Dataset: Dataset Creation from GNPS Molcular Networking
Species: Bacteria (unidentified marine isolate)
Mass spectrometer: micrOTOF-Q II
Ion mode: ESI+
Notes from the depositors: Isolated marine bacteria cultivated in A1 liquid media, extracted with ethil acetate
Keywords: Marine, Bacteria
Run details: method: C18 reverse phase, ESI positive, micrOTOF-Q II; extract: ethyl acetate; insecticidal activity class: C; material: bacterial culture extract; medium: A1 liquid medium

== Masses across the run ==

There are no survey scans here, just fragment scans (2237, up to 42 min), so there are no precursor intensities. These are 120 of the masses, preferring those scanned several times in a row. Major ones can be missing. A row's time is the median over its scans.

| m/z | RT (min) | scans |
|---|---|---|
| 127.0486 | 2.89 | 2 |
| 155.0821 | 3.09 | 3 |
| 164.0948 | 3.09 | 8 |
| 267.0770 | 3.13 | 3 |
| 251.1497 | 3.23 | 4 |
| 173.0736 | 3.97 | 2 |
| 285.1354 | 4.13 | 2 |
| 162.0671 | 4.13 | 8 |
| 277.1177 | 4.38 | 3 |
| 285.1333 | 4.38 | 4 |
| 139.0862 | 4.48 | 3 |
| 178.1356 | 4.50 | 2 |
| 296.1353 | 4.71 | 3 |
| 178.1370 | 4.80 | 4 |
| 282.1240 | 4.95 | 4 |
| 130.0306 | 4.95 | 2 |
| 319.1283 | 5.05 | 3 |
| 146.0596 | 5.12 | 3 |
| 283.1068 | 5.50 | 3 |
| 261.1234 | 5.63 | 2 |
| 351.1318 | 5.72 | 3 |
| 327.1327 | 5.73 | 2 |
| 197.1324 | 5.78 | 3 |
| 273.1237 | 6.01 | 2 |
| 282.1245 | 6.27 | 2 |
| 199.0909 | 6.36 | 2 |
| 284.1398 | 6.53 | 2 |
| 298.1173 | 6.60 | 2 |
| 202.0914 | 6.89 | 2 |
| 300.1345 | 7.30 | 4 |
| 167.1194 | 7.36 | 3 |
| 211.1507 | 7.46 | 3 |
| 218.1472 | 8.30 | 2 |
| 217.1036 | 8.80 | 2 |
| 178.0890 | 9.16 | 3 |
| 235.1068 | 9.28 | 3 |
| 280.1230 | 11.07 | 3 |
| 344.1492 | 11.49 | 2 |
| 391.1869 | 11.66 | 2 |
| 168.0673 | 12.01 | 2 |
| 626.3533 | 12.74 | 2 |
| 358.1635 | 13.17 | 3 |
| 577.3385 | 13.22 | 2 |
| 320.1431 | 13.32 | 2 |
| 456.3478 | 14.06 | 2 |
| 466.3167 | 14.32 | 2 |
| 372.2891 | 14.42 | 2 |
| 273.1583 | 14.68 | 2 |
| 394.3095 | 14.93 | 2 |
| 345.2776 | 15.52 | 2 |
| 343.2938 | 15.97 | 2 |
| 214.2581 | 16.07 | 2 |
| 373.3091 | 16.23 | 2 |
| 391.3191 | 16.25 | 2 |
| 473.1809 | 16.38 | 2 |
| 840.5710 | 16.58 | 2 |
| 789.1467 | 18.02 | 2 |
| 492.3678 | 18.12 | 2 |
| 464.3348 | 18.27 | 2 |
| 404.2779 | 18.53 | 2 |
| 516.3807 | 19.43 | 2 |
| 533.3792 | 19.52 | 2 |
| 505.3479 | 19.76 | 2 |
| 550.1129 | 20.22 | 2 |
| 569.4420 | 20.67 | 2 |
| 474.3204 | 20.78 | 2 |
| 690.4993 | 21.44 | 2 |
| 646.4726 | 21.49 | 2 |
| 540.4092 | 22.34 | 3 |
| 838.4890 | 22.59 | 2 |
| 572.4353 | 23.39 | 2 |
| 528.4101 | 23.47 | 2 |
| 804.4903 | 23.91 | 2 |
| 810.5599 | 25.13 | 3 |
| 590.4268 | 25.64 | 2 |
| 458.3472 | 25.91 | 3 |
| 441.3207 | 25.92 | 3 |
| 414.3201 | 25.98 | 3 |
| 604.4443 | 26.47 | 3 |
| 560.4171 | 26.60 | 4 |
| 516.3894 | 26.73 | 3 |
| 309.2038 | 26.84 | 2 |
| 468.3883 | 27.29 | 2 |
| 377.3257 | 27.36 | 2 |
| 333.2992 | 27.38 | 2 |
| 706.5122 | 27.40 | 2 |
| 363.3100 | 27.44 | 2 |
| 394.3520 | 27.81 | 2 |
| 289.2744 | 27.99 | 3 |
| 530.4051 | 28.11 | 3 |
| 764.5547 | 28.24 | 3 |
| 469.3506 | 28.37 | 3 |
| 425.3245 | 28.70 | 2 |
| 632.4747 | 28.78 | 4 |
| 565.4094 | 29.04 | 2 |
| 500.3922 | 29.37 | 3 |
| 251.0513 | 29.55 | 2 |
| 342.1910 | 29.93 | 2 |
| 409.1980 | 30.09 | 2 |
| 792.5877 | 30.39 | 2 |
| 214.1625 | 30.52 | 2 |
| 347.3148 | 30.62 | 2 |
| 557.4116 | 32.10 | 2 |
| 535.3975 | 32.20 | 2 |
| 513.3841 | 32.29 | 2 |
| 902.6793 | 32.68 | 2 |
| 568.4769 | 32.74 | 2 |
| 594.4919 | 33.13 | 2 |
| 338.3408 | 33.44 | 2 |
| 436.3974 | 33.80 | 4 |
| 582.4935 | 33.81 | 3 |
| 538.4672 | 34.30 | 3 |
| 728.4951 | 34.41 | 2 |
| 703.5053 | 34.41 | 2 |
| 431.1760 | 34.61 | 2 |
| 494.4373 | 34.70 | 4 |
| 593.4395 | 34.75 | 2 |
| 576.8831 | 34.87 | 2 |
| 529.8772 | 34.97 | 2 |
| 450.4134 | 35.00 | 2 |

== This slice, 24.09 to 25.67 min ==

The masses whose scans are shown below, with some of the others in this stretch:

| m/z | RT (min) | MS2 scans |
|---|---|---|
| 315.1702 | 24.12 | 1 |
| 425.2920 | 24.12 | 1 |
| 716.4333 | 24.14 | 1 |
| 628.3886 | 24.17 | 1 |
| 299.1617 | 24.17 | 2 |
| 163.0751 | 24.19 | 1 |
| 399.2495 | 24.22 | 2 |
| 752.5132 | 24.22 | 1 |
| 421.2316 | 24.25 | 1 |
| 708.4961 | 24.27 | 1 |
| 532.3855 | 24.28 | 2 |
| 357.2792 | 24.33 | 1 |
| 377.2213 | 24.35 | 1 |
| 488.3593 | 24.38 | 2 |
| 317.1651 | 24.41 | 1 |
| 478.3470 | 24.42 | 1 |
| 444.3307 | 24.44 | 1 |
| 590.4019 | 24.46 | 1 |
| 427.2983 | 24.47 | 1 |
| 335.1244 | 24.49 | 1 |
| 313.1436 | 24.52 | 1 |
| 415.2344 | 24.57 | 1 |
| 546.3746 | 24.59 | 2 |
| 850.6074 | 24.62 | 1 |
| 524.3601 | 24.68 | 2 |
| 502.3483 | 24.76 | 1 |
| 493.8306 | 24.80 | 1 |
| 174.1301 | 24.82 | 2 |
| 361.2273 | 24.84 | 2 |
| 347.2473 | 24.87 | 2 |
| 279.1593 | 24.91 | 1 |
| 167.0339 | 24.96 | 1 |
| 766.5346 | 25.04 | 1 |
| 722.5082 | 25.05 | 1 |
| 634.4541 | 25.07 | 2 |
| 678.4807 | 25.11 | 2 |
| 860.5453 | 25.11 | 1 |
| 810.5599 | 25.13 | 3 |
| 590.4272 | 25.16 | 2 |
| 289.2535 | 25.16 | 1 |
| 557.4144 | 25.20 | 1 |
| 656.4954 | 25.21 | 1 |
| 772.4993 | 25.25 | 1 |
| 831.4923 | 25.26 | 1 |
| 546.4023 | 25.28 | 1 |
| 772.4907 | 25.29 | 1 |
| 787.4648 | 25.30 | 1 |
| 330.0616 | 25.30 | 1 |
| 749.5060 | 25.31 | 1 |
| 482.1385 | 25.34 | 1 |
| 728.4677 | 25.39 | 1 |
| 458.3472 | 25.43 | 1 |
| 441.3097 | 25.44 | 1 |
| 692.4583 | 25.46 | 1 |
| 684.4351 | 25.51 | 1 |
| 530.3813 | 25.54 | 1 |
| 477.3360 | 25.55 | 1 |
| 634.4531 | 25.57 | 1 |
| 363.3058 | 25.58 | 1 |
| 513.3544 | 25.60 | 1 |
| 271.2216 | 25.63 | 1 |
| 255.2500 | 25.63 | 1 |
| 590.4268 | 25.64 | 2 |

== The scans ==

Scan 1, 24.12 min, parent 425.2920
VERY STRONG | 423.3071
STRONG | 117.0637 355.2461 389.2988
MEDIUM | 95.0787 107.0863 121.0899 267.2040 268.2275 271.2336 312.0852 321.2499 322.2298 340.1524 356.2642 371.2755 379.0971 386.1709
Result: Low-mass fragments fit 117.0637 C4H9N2O2+, 107.0863 C8H11+. Formula: undetermined. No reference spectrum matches.

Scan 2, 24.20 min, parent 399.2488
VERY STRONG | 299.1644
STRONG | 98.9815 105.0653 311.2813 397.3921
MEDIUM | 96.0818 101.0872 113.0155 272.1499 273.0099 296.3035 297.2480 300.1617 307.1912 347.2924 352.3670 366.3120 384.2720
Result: Tentative composition C18H40O7P+. A better scan would help confirm this.

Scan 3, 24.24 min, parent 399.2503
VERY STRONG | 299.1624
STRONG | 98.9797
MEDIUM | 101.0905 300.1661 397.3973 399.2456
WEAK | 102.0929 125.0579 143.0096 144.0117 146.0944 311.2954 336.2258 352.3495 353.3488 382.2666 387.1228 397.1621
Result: Likely formula C18H39O7P ([M+H]+, ion C18H40O7P+). Class: Organic phosphoric acids and derivatives.
Assigned peaks:
- 399.2456: precursor
- 299.1624: C12H28O6P+ loss of C6H12O

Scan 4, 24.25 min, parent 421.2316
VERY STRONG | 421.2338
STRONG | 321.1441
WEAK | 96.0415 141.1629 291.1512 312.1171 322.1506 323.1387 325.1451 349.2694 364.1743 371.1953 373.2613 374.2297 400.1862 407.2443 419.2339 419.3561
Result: Appears at about the same time as scan 3, and the two masses fit one molecule, C18H39O7P, as [M+H]+ there and [M+Na]+ here. [M+Na]+ of C18H39O7P; best candidate, uncertain: Tri(butoxyethyl)phosphate, CCCCOCCOP(=O)(OCCOCCCC)OCCOCCCC. Class: Organic phosphoric acids and derivatives.
Chance of each structure for C18H39O7P [M+Na]+:
- Tri(butoxyethyl)phosphate, CCCCOCCOP(=O)(OCCOCCCC)OCCOCCCC: 58%
- something else: 42%
Assigned peaks:
- 421.2338: precursor
- 321.1441: C12H27NaO6P+ loss of C6H12O
- 141.1629: C10H21+

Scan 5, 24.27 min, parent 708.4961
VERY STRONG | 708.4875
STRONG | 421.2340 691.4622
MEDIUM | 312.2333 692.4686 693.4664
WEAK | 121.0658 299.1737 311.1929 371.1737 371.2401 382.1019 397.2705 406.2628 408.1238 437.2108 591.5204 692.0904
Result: Precursor loses NH3 to 691.4622. Candidate ion formulas, none certain: C40H71NO7P+, score 0.19. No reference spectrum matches.

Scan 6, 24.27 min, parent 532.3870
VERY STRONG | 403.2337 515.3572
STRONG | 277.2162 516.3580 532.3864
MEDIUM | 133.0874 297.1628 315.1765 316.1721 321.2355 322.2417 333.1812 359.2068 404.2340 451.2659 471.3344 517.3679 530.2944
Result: [M+NH4]+ of C28H50O8; best candidate, uncertain: CC(C)(C)CC(C)(C)c1ccc(OCCOCCOCCOCCOCCOCCOCCO)cc1. Class: Benzene and substituted derivatives.
Chance of each structure for C28H50O8 [M+NH4]+:
- CC(C)(C)CC(C)(C)c1ccc(OCCOCCOCCOCCOCCOCCOCCO)cc1: 60%
- CCCCCC(C)(C)c1ccc(OCCOCCOCCOCCOCCOCCOCCO)cc1: 3%
- something else: 37%
Assigned peaks:
- 532.3864: precursor
- 515.3572: C28H51O8+ loss of NH3
- 471.3344: C26H47O7+ loss of C2H7NO
- 403.2337: C20H35O8+ loss of C8H19N
- 359.2068: C18H31O7+ loss of C10H23NO
- 316.1721: C15H26NO6+
- 315.1765: C16H27O6+
- 277.2162: C18H29O2+

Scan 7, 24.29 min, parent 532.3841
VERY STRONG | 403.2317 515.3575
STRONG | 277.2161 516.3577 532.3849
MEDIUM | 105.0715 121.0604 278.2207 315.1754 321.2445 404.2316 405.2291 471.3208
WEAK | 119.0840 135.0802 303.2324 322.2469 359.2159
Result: [M+NH4]+ of C28H50O8; best candidate, uncertain: CC(C)(C)CC(C)(C)c1ccc(OCCOCCOCCOCCOCCOCCOCCO)cc1.
Chance of each structure for C28H50O8 [M+NH4]+:
- CC(C)(C)CC(C)(C)c1ccc(OCCOCCOCCOCCOCCOCCOCCO)cc1: 61%
- CCCCCC(C)(C)c1ccc(OCCOCCOCCOCCOCCOCCOCCO)cc1: 3%
- something else: 36%
Assigned peaks:
- 532.3849: precursor
- 515.3575: C28H51O8+ loss of NH3
- 403.2317: C20H35O8+ loss of C8H19N
- 315.1754: C16H27O6+
- 277.2161: C18H29O2+
- 119.0840: C9H11+

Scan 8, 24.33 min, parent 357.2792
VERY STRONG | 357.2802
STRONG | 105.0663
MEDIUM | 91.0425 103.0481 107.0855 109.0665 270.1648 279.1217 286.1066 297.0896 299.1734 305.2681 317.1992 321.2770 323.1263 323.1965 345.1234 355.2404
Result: Low-mass fragments fit 107.0855 C8H11+, 103.0481 C3H7N2O2+. Formula: undetermined. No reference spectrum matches.

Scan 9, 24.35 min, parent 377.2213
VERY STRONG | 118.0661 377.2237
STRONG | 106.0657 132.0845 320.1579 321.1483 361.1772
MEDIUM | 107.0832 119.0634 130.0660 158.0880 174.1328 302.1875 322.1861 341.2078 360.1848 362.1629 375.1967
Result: Precursor loses C2H5NO2 to 302.1875. Formula: undetermined. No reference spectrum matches.

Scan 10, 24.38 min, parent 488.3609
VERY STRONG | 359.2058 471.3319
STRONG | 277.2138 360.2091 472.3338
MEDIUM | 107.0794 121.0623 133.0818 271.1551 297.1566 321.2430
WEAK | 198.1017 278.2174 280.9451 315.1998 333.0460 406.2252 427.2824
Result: Likely CC(C)(C)CC(C)(C)c1ccc(OCCOCCOCCOCCOCCOCCO)cc1 (C26H46O7, [M+NH4]+).
Chance of each structure for C26H46O7 [M+NH4]+:
- CC(C)(C)CC(C)(C)c1ccc(OCCOCCOCCOCCOCCOCCO)cc1: 70%
- something else: 30%
Assigned peaks:
- 471.3319: C26H47O7+ loss of NH3
- 359.2058: C18H31O7+ from *c1ccc(OCCOCCOCCOCCOCCOCCO)cc1
- 271.1551: C14H23O5+
- 121.0623: C8H9O+

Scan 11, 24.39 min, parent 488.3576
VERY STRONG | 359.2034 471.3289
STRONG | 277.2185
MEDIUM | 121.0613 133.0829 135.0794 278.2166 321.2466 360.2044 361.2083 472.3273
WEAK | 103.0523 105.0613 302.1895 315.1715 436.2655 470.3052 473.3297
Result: Likely CC(C)(C)CC(C)(C)c1ccc(OCCOCCOCCOCCOCCOCCO)cc1 (C26H46O7, [M+NH4]+). Class: Benzene and substituted derivatives.
Chance of each structure for C26H46O7 [M+NH4]+:
- CC(C)(C)CC(C)(C)c1ccc(OCCOCCOCCOCCOCCOCCO)cc1: 71%
- something else: 29%
Assigned peaks:
- 472.3273: C25H46NO7+ loss of CH4
- 471.3289: C26H47O7+ loss of NH3
- 359.2034: C18H31O7+ from *c1ccc(OCCOCCOCCOCCOCCOCCO)cc1
- 135.0794: C9H11O+
- 103.0523: C8H7+

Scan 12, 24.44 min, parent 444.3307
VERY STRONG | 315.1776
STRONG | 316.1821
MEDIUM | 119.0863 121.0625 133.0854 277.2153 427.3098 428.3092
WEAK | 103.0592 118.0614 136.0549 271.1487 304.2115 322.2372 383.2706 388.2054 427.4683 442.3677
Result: Likely CC(C)(C)CC(C)(C)c1ccc(OCCOCCOCCOCCOCCO)cc1 (C24H42O6, [M+NH4]+).
Chance of each structure for C24H42O6 [M+NH4]+:
- CC(C)(C)CC(C)(C)c1ccc(OCCOCCOCCOCCOCCO)cc1: 71%
- something else: 29%
Assigned peaks:
- 315.1776: C16H27O6+ from *c1ccc(OCCOCCOCCOCCOCCO)cc1
- 121.0625: C8H9O+
- 119.0863: C9H11+

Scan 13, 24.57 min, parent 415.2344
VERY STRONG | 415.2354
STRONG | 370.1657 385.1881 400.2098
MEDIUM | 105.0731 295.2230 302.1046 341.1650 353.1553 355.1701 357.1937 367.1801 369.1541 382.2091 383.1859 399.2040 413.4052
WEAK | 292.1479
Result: Candidate ion formulas, none certain: C22H31N4O4+, score 0.08. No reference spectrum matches.

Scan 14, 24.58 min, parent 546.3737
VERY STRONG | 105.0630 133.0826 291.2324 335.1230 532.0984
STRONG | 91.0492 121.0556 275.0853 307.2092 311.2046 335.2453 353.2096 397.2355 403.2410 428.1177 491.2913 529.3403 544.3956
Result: Precursor loses NH3 to 529.3403. Formula: undetermined. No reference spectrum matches.

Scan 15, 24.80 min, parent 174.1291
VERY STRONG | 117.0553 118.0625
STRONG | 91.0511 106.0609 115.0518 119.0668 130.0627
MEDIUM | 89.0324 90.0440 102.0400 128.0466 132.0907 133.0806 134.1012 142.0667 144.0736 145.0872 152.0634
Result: Ion formula C12H16N+; adduct and structure open. A better scan would help confirm this. Some main peaks are unassigned, so the spectrum may be mixed.

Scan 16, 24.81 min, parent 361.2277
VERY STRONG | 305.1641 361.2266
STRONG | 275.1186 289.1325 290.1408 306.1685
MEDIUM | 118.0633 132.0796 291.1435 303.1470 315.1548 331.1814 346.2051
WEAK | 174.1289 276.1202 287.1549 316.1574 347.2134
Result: Precursor loses C4H8 to 305.1641. Candidate ion formulas, none certain: C24H29N2O+, score 0.73. If right, neutral C24H28N2O, [M+H]+. If C24H29N2O+: fragment formulas: 347.2134 C23H27N2O+, 331.1814 C22H23N2O+, 305.1641 C20H21N2O+, 303.1470 C20H19N2O+, 289.1325 C19H17N2O+, 275.1186 C18H15N2O+, 132.0796 C9H10N+, 118.0633 C8H8N+. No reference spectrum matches.

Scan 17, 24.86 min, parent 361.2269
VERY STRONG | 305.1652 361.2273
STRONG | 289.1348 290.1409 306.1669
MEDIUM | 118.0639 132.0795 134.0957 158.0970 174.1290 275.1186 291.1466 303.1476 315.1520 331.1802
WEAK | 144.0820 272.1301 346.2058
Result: Precursor loses C4H8 to 305.1652. Candidate ion formulas, none certain: C24H29N2O+, score 0.70. If right, neutral C24H28N2O, [M+H]+. If C24H29N2O+: assigned ions: 331.1802 C22H23N2O+, 305.1652 C20H21N2O+, 303.1476 C20H19N2O+, 289.1348 C19H17N2O+, 275.1186 C18H15N2O+, 174.1290 C12H16N+, 158.0970 C11H12N+, 144.0820 C10H10N+, 134.0957 C9H12N+, 132.0795 C9H10N+, 118.0639 C8H8N+. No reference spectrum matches.

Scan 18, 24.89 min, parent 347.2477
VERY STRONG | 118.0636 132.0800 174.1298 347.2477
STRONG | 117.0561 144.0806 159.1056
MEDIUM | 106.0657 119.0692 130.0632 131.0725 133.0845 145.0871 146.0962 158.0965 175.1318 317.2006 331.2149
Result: Possibly a dimer of the ion at 174.1298. Candidate ion formulas, none certain: C16H35N4O2S+, score 0.10. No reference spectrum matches.

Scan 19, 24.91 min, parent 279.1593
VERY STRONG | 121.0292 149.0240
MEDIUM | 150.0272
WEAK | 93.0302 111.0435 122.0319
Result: Neutral formula C16H22O4 ([M+H]+); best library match Dibutyl phthalate, SMILES CCCCOC(=O)c1ccccc1C(=O)OCCCC. The spectrum does not separate it from Diisobutyl phthalate (CC(C)COC(=O)c1ccccc1C(=O)OCC(C)C).
Assigned peaks:
- 149.0240: C8H5O3+ loss of C8H18O
- 121.0292: C7H5O2+ loss of C9H18O2
- 111.0435: C6H7O2+ loss of C10H16O2

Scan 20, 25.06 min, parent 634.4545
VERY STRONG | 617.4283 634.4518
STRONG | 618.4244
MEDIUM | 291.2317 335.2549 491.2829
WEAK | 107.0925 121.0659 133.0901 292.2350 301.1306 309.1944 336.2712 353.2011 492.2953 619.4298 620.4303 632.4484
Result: Ion formula C33H64NO10+; adduct and structure open.
Assigned peaks:
- 618.4244: C32H60NO10+ loss of CH4
- 617.4283: C33H61O10+ loss of NH3
- 491.2829: C24H43O10+ loss of C9H21N
- 335.2549: C21H35O3+
- 291.2317: C19H31O2+
- 121.0659: C8H9O+

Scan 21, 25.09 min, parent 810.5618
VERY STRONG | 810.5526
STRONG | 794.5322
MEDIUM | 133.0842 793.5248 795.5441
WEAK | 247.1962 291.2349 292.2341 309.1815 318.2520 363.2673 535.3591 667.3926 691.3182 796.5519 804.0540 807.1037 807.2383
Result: Likely formula C41H76O14 ([M+NH4]+, ion C41H80NO14+).
Chance of each structure for C41H76O14 [M+NH4]+:
- CCCCCCCCCc1ccc(OCCOCCOCCOCCOCCOCCOCCOCCOCCOCCOCCOCCOCCO)cc1: 52%
- CCC(C)CCC(CC)c1ccc(OCCOCCOCCOCCOCCOCCOCCOCCOCCOCCOCCOCCOCCO)cc1: 4%
- something else: 44%
Assigned peaks:
- 810.5526: precursor
- 793.5248: C41H77O14+ loss of NH3
- 667.3926: C32H59O14+ loss of C9H21N
- 363.2673: C26H35O+
- 309.1815: C21H25O2+
- 133.0842: C6H13O3+

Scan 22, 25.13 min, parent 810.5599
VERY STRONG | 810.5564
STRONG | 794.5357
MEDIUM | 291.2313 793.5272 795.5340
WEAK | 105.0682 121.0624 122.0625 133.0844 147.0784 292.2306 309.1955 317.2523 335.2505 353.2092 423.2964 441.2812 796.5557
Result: [M+NH4]+ of C41H76O14; best candidate, uncertain: CCCCCCCCCc1ccc(OCCOCCOCCOCCOCCOCCOCCOCCOCCOCCOCCOCCOCCO)cc1.
Chance of each structure for C41H76O14 [M+NH4]+:
- CCCCCCCCCc1ccc(OCCOCCOCCOCCOCCOCCOCCOCCOCCOCCOCCOCCOCCO)cc1: 50%
- CCC(C)CCC(CC)c1ccc(OCCOCCOCCOCCOCCOCCOCCOCCOCCOCCOCCOCCOCCO)cc1: 4%
- something else: 46%
Assigned peaks:
- 810.5564: precursor
- 793.5272: C41H77O14+ loss of NH3
- 353.2092: C23H29O3+
- 291.2313: C19H31O2+
- 147.0784: C10H11O+
- 133.0844: C6H13O3+
- 121.0624: C8H9O+
- 105.0682: C8H9+

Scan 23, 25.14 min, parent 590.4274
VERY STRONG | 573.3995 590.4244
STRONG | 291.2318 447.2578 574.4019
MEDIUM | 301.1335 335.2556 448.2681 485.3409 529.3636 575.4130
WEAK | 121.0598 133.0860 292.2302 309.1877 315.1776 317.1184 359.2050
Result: Tentative composition C31H60NO9+.
Chance of each structure for C31H56O9 [M+NH4]+:
- CCCCCCCCCc1ccc(OCCOCCOCCOCCOCCOCCOCCOCCO)cc1: 13%
- CCCCCCC(C)(C)c1ccc(OCCOCCOCCOCCOCCOCCOCCOCCO)cc1: 7%
- something else: 80%
Assigned peaks:
- 590.4244: precursor
- 573.3995: C31H57O9+ loss of NH3
- 485.3409: C27H49O7+ loss of C4H11NO2
- 447.2578: C22H39O9+ loss of C9H21N
- 359.2050: C18H31O7+
- 291.2318: C19H31O2+

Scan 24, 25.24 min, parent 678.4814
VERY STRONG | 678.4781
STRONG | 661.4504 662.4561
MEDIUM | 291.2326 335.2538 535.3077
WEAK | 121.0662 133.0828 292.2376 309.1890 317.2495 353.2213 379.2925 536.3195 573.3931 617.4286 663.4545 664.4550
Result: Likely formula C35H64O11 ([M+NH4]+, ion C35H68NO11+).
Chance of each structure for C35H64O11 [M+NH4]+:
- CCCCCCCCCc1ccc(OCCOCCOCCOCCOCCOCCOCCOCCOCCOCCO)cc1: 49%
- CC(C)CCCCCCc1ccc(OCCOCCOCCOCCOCCOCCOCCOCCOCCOCCO)cc1: 4%
- CCCCCCCCCc1ccccc1OCCOCCOCCOCCOCCOCCOCCOCCOCCOCCO: 4%
- CC(C)C(C)CC(C)(C)c1ccc(OCCOCCOCCOCCOCCOCCOCCOCCOCCOCCO)cc1: 4%
- CCCCCCC(C)(C)c1ccc(OCCOCCOCCOCCOCCOCCOCCOCCOCCOCCO)cc1: 4%
- something else: 35%
Assigned peaks:
- 678.4781: precursor
- 661.4504: C35H65O11+ loss of NH3
- 535.3077: C26H47O11+ loss of C9H21N
- 353.2213: C27H29+
- 335.2538: C21H35O3+
- 309.1890: C14H29O7+
- 291.2326: C19H31O2+

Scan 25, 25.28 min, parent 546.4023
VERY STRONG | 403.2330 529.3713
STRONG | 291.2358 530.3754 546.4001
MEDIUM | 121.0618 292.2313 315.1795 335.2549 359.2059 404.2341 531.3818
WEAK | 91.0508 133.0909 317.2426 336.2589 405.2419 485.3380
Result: Ion formula C29H56NO8+; adduct and structure open.
Assigned peaks:
- 546.4001: precursor
- 529.3713: C29H53O8+ loss of NH3
- 403.2330: C20H35O8+ loss of C9H21N
- 359.2059: C18H31O7+ loss of C11H25NO
- 315.1795: C16H27O6+

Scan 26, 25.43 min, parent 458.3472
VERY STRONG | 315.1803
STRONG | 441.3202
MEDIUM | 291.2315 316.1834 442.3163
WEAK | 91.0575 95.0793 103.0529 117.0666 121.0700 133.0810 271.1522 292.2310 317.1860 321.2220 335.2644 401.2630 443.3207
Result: Likely formula C25H44O6 ([M+NH4]+, ion C25H48NO6+).
Chance of each structure for C25H44O6 [M+NH4]+:
- CCCCCCC(C)(C)c1ccc(OCCOCCOCCOCCOCCO)cc1: 26%
- CCCCCCCCCc1ccc(OCCOCCOCCOCCOCCO)cc1: 11%
- CCCCCC(C)(CC)c1ccc(OCCOCCOCCOCCOCCO)cc1: 4%
- something else: 59%
Assigned peaks:
- 442.3163: C24H44NO6+ loss of CH4
- 441.3202: C25H45O6+ loss of NH3
- 315.1803: C16H27O6+ loss of C9H21N
- 271.1522: C14H23O5+ loss of C11H25NO

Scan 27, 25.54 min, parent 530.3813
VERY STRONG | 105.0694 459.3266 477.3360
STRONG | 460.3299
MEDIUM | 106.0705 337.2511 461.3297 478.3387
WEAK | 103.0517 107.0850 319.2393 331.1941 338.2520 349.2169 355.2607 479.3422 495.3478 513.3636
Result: Likely formula C32H48O5 ([M+NH4]+, ion C32H52NO5+).
Chance of each structure for C32H48O5 [M+NH4]+:
- Cc1ccc(COC(=O)CCC(C)C2CCC3C4C(O)CC5CC(O)CCC5(C)C4CC(O)C23C)cc1: 16%
- CC(CCC(=O)OCCc1ccccc1)C1CCC2C3C(O)CC4CC(O)CCC4(C)C3CC(O)C12C (in silico): 11%
- something else: 73%
Assigned peaks:
- 477.3360: C32H45O3+ loss of 2 H2O + NH3
- 459.3266: C32H43O2+
- 337.2511: C24H33O+ loss of C8H19NO4
- 105.0694: C8H9+

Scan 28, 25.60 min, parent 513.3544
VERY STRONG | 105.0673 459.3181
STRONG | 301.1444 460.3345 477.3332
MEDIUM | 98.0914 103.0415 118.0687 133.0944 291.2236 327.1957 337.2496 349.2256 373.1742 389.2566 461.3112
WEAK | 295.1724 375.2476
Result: Comes out with scan 27, and together they fit one molecule, C32H48O5, as [M+NH4]+ there and [M+H]+ here. That would make the ion C32H49O5+.
Assigned peaks:
- 477.3332: C32H45O3+ loss of 2 H2O
- 459.3181: C32H43O2+ loss of 3 H2O
- 375.2476: C23H35O4+ loss of C9H14O
- 337.2496: C24H33O+ loss of C8H16O4
- 327.1957: C21H27O3+ loss of C11H22O2
- 301.1444: C18H21O4+

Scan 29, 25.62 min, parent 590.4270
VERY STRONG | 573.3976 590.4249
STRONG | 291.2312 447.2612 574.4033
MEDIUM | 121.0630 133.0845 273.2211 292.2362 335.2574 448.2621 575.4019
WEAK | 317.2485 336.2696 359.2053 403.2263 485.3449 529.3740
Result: Tentative composition C31H60NO9+.
Chance of each structure for C31H56O9 [M+NH4]+:
- CCCCCCCCCc1ccc(OCCOCCOCCOCCOCCOCCOCCOCCO)cc1: 13%
- CCCCCCC(C)(C)c1ccc(OCCOCCOCCOCCOCCOCCOCCOCCO)cc1: 7%
- something else: 80%
Assigned peaks:
- 590.4249: precursor
- 573.3976: C31H57O9+ loss of NH3
- 529.3740: C29H53O8+ loss of C2H7NO
- 447.2612: C22H39O9+ loss of C9H21N
- 291.2312: C19H31O2+
- 273.2211: C19H29O+
- 121.0630: C8H9O+

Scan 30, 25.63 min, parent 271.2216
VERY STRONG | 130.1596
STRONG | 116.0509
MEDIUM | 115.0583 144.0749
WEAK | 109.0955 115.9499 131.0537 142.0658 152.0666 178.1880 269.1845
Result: Low-mass fragments fit 130.1596 C8H20N+. Candidate ion formulas, none certain: C15H31N2S+, score 0.13. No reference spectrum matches.

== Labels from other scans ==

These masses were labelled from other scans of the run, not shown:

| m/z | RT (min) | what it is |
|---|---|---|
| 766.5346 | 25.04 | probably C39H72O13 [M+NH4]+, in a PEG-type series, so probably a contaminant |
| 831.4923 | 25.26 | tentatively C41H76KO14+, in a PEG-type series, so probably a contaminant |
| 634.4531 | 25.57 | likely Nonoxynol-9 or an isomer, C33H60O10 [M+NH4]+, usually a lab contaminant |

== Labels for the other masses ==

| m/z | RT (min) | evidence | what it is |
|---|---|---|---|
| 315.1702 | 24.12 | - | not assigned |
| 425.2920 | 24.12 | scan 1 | not assigned |
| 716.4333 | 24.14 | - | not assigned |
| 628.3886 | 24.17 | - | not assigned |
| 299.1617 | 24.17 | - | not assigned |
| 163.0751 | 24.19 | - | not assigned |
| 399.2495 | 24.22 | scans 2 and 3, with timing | probably [M+H]+ of the molecule that gives 421.2316 (tentatively Tri(butoxyethyl)phosphate), usually a lab contaminant |
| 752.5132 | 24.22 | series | likely an ethoxylated polymer, one of a series with steps of C2H4O |
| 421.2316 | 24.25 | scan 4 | tentatively Tri(butoxyethyl)phosphate, C18H39O7P [M+Na]+, usually a lab contaminant |
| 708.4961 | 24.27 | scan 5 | not assigned |
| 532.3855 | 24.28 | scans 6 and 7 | tentatively CC(C)(C)CC(C)(C)c1ccc(OCCOCCOCCOCCOCCOCCOCCO)cc1, C28H50O8 [M+NH4]+, usually a lab contaminant |
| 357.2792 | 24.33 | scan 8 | not assigned |
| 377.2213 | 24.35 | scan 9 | not assigned |
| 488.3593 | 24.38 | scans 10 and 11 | likely CC(C)(C)CC(C)(C)c1ccc(OCCOCCOCCOCCOCCOCCO)cc1, C26H46O7 [M+NH4]+, usually a lab contaminant |
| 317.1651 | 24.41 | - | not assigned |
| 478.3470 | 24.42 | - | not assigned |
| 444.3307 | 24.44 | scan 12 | likely CC(C)(C)CC(C)(C)c1ccc(OCCOCCOCCOCCOCCO)cc1, C24H42O6 [M+NH4]+, usually a lab contaminant |
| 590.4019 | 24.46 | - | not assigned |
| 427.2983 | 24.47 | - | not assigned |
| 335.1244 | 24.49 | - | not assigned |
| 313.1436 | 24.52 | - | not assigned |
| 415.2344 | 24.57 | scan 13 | not assigned |
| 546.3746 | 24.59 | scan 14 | not assigned |
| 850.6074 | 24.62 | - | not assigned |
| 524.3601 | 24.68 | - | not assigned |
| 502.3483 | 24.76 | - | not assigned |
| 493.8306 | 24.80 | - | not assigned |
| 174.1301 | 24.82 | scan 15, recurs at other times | probably C12H16N+ (the spectrum may be mixed) (perhaps background, or a peak's tail) |
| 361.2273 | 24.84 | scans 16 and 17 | not assigned |
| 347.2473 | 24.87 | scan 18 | not assigned |
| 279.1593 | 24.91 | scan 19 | putatively Dibutyl phthalate or an isomer, C16H22O4 [M+H]+, usually a lab contaminant |
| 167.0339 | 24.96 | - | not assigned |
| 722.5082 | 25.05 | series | likely an ethoxylated polymer, one of a series with steps of C2H4O |
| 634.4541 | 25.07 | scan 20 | C33H64NO10+, in a PEG-type series, so probably a contaminant |
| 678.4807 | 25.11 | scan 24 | probably C35H64O11 [M+NH4]+, in a PEG-type series, so probably a contaminant |
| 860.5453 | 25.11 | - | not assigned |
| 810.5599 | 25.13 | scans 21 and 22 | tentatively CCCCCCCCCc1ccc(OCCOCCOCCOCCOCCOCCOCCOCCOCCOCCOCCOCCOCCO)cc1, C41H76O14 [M+NH4]+, usually a lab contaminant |
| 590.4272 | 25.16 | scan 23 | tentatively C31H60NO9+, in a PEG-type series, so probably a contaminant |
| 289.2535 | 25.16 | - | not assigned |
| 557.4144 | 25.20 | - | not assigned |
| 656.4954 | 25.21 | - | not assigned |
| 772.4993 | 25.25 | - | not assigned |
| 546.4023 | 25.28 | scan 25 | C29H56NO8+, in a PEG-type series, so probably a contaminant |
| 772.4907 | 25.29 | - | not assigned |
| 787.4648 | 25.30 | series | likely an ethoxylated polymer, one of a series with steps of C2H4O |
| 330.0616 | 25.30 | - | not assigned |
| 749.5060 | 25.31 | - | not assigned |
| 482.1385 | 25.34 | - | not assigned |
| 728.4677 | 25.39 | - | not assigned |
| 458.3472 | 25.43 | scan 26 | probably C25H44O6 [M+NH4]+, in a PEG-type series, so probably a contaminant |
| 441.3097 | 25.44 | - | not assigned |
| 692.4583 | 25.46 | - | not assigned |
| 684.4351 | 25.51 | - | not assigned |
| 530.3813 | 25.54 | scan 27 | probably C32H48O5 [M+NH4]+ |
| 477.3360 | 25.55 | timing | probably [M+H-2H2O]+ of the molecule that gives 530.3813 (C32H48O5) |
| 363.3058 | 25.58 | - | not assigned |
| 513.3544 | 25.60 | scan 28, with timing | probably [M+H]+ of the molecule that gives 530.3813 (C32H48O5) |
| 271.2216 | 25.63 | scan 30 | not assigned |
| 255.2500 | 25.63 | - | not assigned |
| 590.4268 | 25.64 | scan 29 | tentatively C31H60NO9+, in a PEG-type series, so probably a contaminant |

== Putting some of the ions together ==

- At 24.25 min, 2 masses probably come from one molecule, tentatively Tri(butoxyethyl)phosphate (C18H39O7P), usually a lab contaminant: 421.2316 [M+Na]+ and 399.2495 [M+H]+.
- At 25.54 min, 3 masses probably come from one molecule, C32H48O5: 530.3813 [M+NH4]+, 513.3544 [M+H]+ and 477.3360 [M+H-2H2O]+.